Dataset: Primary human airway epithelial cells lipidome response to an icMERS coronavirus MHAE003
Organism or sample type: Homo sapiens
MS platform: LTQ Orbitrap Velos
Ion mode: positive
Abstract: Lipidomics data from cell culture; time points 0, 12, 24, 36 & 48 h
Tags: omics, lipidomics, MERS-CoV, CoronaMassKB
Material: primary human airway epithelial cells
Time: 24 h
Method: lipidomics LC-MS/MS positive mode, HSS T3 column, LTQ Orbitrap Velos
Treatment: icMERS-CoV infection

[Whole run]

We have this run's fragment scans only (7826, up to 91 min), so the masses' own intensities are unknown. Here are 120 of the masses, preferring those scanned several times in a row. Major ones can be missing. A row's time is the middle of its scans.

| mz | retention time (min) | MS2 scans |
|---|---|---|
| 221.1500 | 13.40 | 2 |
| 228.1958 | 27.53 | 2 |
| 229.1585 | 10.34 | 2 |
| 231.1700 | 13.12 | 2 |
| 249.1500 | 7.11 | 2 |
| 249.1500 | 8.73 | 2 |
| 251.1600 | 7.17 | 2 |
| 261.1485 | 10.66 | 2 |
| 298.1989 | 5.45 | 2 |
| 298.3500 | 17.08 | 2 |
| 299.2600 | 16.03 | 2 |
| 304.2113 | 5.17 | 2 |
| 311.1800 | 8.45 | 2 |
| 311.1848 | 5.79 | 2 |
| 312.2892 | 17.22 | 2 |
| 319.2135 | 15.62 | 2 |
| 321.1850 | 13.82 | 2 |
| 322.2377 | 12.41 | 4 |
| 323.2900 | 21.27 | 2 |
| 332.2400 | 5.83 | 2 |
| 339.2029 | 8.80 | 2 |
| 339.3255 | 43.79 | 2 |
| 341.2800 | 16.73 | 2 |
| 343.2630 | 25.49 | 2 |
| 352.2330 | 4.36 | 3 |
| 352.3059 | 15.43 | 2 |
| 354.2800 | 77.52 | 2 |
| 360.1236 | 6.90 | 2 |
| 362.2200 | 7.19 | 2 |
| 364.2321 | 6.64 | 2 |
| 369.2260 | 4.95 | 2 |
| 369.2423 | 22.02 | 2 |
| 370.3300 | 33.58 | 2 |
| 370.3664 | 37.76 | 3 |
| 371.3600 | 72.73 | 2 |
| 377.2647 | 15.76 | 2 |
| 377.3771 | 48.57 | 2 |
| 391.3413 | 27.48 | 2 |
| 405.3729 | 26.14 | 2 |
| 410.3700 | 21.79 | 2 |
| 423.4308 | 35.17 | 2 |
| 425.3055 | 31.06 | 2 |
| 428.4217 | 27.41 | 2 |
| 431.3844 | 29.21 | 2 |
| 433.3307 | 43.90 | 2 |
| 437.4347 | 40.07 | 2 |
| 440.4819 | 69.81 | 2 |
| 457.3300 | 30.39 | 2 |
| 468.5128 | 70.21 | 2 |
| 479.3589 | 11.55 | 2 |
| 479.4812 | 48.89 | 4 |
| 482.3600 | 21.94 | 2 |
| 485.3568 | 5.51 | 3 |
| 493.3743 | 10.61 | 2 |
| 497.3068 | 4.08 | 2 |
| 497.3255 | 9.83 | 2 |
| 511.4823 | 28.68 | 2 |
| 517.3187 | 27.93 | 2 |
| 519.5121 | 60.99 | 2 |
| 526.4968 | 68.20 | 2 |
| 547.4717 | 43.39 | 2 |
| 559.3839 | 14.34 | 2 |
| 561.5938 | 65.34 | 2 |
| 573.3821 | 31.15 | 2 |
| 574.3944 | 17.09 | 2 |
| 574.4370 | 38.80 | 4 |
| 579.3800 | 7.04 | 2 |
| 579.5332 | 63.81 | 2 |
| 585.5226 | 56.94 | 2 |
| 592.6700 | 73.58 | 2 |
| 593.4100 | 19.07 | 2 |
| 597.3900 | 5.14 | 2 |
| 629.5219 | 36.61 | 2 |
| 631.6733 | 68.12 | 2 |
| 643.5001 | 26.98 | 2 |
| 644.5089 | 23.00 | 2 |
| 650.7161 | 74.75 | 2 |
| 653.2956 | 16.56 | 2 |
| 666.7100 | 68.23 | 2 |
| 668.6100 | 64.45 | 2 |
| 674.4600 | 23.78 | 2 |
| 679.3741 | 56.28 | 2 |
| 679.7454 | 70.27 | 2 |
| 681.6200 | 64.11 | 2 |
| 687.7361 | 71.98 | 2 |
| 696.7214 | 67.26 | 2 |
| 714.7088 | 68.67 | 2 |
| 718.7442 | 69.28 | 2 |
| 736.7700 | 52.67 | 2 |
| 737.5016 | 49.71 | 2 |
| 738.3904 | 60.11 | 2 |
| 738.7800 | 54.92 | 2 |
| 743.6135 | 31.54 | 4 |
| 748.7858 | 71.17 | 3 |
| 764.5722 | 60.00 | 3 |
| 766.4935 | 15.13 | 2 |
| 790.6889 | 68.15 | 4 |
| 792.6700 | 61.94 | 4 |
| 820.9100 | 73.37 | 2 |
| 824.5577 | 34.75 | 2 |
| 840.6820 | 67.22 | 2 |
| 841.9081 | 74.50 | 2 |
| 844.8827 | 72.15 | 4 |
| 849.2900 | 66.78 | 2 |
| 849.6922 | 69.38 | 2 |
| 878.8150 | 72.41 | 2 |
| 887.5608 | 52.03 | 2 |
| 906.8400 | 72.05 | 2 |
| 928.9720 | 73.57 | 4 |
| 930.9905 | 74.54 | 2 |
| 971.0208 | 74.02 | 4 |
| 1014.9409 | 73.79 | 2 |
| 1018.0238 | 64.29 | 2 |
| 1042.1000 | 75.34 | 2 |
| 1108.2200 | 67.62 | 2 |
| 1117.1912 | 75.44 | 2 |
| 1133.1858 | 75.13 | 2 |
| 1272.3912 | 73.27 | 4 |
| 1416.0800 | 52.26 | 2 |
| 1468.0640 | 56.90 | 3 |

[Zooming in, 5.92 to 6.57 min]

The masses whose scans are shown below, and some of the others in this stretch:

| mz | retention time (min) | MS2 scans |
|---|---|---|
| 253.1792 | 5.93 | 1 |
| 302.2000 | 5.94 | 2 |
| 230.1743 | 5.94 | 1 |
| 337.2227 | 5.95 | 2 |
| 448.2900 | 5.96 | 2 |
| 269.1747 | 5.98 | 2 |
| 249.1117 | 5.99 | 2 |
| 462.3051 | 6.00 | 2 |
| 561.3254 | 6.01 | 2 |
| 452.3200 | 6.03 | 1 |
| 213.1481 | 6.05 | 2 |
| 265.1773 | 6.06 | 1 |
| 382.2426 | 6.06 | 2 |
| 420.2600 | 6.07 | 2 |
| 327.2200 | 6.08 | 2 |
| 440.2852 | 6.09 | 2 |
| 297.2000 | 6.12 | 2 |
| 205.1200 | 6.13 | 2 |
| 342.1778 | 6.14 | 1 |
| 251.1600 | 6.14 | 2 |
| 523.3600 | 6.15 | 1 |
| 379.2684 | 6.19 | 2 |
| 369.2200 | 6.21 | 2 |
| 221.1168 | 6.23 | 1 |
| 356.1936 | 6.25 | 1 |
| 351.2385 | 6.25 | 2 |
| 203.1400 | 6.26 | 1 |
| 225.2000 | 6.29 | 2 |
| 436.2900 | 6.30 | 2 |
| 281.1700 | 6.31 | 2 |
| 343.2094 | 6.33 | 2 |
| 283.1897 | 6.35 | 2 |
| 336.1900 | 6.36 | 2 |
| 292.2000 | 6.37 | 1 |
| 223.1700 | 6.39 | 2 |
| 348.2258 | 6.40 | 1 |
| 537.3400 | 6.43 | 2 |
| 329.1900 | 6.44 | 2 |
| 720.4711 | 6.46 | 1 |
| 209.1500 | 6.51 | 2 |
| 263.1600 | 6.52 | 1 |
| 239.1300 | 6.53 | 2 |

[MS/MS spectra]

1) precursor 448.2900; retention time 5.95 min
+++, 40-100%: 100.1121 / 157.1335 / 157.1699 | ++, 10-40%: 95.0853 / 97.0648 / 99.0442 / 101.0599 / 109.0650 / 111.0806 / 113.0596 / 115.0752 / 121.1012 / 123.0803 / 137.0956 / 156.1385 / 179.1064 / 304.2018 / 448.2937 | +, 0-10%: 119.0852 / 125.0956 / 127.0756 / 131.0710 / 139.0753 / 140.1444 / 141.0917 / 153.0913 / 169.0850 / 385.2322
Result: Tentative composition C22H42NO8+. This scan alone may not settle the call.

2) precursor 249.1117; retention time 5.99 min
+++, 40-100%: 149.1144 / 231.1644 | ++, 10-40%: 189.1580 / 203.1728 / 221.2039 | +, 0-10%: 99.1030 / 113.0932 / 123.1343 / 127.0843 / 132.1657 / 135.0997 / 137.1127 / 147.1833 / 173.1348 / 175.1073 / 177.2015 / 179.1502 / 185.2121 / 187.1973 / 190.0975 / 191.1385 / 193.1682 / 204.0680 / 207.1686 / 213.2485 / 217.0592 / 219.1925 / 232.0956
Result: Composition C14H17O4+; not identified further. This scan alone may not settle the call. Some main peaks are unassigned, so the spectrum may be mixed.

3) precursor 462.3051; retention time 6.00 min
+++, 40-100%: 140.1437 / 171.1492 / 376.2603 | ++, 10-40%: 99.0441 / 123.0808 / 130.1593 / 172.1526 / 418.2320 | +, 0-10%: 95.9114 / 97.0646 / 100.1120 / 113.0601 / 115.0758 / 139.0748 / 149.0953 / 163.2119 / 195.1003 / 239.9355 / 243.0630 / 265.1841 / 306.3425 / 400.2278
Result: Small ions: 140.1437 C9H18N+, 130.1593 C8H20N+, 123.0808 C8H11O+, 115.0758 C6H11O2+, 113.0601 C6H9O2+.

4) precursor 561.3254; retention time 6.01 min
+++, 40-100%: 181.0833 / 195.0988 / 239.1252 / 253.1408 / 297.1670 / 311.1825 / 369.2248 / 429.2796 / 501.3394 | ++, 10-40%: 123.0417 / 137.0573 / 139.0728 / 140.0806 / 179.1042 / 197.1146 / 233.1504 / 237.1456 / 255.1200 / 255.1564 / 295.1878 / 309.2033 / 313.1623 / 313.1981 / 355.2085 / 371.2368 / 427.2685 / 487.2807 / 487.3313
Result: Assigned ions: 311.1825 C15H28NaO5+, 253.1408 C12H22NaO4+. Tentative composition C26H50NaO11+.

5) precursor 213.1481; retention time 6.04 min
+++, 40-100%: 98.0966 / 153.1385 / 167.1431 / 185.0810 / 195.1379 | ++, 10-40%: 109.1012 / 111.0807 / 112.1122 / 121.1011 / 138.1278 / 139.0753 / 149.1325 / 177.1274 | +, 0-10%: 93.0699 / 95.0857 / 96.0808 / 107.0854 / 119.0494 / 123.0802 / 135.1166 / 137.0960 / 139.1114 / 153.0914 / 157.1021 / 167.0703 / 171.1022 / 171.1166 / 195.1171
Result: C12H21O3+; most likely C12H20O3 as [M+H]+. No structure assigned.

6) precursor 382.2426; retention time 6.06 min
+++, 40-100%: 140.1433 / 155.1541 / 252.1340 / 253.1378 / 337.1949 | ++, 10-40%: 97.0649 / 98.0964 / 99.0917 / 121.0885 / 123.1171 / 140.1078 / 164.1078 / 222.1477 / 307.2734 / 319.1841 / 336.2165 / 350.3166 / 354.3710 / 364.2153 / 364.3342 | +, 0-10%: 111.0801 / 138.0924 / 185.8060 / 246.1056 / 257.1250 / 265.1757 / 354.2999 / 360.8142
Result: Small ions: 164.1078 C10H14NO+, 155.1541 C9H19N2+, 140.1433 C9H18N+, 99.0917 C5H11N2+, 98.0964 C6H12N+.

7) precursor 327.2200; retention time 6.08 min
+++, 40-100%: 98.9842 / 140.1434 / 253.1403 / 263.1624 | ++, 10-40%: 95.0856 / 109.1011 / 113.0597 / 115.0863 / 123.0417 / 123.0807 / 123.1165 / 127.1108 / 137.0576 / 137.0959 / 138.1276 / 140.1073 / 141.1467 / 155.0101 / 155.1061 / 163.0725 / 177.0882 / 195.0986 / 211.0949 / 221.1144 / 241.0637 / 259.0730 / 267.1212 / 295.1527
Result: Small ions: 140.1434 C9H18N+, 140.1073 C8H14NO+, 138.1276 C9H16N+, 123.1165 C9H15+, 123.0807 C8H11O+.

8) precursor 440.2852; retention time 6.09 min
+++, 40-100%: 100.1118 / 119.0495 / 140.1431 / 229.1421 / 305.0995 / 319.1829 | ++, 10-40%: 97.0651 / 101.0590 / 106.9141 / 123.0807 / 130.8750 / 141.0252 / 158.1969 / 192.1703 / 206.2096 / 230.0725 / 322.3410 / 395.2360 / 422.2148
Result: Small ions: 140.1431 C9H18N+, 123.0807 C8H11O+, 100.1118 C6H14N+, 97.0651 C6H9O+.

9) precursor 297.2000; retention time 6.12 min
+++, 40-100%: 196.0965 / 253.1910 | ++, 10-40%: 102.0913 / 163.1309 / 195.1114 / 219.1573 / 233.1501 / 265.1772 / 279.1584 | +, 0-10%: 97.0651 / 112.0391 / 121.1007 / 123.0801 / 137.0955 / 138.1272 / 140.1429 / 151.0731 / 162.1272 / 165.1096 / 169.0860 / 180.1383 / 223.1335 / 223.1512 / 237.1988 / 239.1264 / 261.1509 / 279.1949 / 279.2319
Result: Small ions: 140.1429 C9H18N+, 138.1272 C9H16N+.

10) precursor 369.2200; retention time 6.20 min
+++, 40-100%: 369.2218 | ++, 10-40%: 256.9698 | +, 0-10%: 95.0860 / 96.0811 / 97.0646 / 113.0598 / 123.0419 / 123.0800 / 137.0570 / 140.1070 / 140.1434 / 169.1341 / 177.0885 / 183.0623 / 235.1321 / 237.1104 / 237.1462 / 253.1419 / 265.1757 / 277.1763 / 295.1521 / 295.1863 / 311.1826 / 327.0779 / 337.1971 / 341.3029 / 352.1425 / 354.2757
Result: Small ions: 169.1341 C9H17N2O+, 140.1434 C9H18N+, 96.0811 C6H10N+, 95.0860 C7H11+.

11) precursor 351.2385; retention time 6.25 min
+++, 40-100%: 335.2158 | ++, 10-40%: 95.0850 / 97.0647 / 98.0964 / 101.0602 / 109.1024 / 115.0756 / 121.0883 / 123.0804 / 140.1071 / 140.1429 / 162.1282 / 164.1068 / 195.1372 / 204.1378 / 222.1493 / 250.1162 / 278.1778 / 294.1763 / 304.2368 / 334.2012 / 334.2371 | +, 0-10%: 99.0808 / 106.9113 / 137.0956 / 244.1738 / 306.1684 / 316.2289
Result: Small ions: 162.1282 C11H16N+, 140.1429 C9H18N+, 115.0756 C6H11O2+, 101.0602 C5H9O2+, 98.0964 C6H12N+.

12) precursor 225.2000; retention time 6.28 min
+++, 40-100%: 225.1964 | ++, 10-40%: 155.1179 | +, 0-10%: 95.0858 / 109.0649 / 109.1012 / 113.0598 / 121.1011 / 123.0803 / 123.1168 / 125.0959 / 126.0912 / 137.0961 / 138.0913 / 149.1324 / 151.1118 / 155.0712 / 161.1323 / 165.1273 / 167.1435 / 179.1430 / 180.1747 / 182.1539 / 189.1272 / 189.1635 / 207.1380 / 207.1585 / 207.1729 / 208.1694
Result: Not annotated.

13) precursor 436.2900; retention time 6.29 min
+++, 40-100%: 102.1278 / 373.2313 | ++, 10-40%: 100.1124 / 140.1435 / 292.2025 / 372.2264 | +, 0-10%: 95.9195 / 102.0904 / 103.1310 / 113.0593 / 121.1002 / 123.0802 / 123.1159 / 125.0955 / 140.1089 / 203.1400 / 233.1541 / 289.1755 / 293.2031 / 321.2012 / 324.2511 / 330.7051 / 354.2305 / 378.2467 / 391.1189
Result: Small ions: 140.1435 C9H18N+, 102.1278 C6H16N+, 100.1124 C6H14N+.

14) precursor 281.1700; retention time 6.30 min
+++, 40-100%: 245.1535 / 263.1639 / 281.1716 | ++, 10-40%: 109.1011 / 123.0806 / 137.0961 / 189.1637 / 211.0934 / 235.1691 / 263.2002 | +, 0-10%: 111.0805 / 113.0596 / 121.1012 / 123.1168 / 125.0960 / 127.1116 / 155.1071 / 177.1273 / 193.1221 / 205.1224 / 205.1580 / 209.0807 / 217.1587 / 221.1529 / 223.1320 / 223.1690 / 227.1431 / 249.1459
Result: Small ions: 123.1168 C9H15+, 121.1012 C9H13+, 109.1011 C8H13+.

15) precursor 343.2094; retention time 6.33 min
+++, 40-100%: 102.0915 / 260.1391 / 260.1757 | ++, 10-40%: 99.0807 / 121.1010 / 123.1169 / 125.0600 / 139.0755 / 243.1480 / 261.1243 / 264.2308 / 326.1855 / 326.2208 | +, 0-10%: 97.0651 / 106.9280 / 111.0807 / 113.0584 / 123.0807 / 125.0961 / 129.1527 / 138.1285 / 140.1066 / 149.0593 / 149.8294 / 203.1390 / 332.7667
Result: Formula candidates: C17H28N4NaO2+, score 0.18. Small ions: 138.1285 C9H16N+, 125.0600 C7H9O2+, 123.1169 C9H15+, 121.1010 C9H13+, 99.0807 C6H11O+.

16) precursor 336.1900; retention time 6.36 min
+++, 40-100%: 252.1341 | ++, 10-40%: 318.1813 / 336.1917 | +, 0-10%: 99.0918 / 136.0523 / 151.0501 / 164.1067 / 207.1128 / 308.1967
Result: Formula candidates: C17H26N3O4+, score 0.89. If right, neutral C17H25N3O4, [M+H]+. If C17H26N3O4+: assigned product ions: 318.1813 C17H24N3O3+, 308.1967 C16H26N3O3+, 252.1341 C12H18N3O3+. Losses from the precursor: H2O to 318.1813.

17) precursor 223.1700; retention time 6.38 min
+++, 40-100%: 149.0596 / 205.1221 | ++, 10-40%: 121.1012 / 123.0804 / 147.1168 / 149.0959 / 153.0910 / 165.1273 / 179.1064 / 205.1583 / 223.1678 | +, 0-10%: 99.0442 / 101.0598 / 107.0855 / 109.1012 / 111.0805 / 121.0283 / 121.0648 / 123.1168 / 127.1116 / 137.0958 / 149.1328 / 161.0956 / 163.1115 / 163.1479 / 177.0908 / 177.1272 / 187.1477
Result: Assigned product ions: 179.1064 C11H15O2+, 165.1273 C11H17O+, 149.0959 C10H13O+, 123.0804 C8H11O+. C14H23O2+; most likely C14H22O2 as [M+H]+. No structure assigned.

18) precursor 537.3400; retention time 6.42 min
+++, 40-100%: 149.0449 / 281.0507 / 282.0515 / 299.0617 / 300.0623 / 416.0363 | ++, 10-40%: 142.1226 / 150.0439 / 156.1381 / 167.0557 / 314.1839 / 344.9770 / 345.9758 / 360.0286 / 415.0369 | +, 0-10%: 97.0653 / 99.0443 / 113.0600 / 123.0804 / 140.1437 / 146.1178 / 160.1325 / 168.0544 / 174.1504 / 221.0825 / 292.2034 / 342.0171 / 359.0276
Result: Small ions: 146.1178 C7H16NO2+, 140.1437 C9H18N+, 113.0600 C6H9O2+, 99.0443 C5H7O2+, 97.0653 C6H9O+.

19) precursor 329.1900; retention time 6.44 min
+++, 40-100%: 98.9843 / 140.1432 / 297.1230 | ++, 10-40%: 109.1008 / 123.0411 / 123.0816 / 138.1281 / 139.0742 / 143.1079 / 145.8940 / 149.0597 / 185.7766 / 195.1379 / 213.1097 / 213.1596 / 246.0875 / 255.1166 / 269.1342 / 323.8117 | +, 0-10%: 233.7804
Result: Small ions: 140.1432 C9H18N+, 138.1281 C9H16N+, 109.1008 C8H13+.

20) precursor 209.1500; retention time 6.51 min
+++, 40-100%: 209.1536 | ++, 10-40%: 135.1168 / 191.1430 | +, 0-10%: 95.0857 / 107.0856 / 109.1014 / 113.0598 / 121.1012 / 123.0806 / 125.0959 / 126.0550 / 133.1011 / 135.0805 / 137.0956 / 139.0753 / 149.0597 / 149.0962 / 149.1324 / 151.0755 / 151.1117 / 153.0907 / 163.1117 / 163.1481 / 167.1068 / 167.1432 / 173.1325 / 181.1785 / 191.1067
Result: Not annotated.

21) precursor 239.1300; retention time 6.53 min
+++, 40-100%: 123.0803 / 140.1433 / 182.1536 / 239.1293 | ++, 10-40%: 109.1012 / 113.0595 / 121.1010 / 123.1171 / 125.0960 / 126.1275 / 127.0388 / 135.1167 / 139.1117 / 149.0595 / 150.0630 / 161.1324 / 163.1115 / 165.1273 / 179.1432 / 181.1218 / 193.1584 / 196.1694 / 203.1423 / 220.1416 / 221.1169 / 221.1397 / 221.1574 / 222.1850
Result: Small ions: 161.1324 C12H17+, 126.1275 C8H16N+, 123.1171 C9H15+, 121.1010 C9H13+, 109.1012 C8H13+.

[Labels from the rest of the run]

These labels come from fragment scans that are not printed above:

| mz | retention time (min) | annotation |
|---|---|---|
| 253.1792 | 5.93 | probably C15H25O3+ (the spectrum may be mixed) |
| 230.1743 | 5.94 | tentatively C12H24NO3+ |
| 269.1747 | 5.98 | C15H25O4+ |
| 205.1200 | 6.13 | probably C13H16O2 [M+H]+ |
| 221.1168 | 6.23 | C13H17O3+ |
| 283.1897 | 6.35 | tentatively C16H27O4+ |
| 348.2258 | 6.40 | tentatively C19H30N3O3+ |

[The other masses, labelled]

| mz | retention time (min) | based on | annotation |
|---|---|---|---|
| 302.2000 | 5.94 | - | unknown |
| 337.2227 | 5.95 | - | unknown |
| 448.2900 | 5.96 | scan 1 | tentatively C22H42NO8+ |
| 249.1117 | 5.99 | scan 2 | probably C14H17O4+ (the spectrum may be mixed) |
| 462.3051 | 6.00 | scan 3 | unknown |
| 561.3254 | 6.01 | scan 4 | tentatively C26H50NaO11+ |
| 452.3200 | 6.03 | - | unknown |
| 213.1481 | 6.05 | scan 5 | probably C12H20O3 [M+H]+ |
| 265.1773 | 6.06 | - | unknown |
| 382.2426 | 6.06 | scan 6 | unknown |
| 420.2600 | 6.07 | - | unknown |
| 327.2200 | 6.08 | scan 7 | unknown |
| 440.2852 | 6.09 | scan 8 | unknown |
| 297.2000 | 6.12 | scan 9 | unknown |
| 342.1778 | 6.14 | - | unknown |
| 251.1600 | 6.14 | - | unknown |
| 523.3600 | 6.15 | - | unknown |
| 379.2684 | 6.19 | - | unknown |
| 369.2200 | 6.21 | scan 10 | unknown |
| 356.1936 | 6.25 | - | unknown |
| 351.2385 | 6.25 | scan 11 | unknown |
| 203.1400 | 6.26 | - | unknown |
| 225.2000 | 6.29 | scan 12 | unknown |
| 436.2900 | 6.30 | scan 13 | unknown |
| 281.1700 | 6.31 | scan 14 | unknown |
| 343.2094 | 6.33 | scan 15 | unknown |
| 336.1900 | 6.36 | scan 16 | unknown |
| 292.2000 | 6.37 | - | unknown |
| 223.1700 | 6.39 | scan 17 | probably C14H22O2 [M+H]+ |
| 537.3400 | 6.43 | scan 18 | unknown |
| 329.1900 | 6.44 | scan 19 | unknown |
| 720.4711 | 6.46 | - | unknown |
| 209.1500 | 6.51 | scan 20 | unknown |
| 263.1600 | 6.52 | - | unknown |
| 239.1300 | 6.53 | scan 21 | unknown |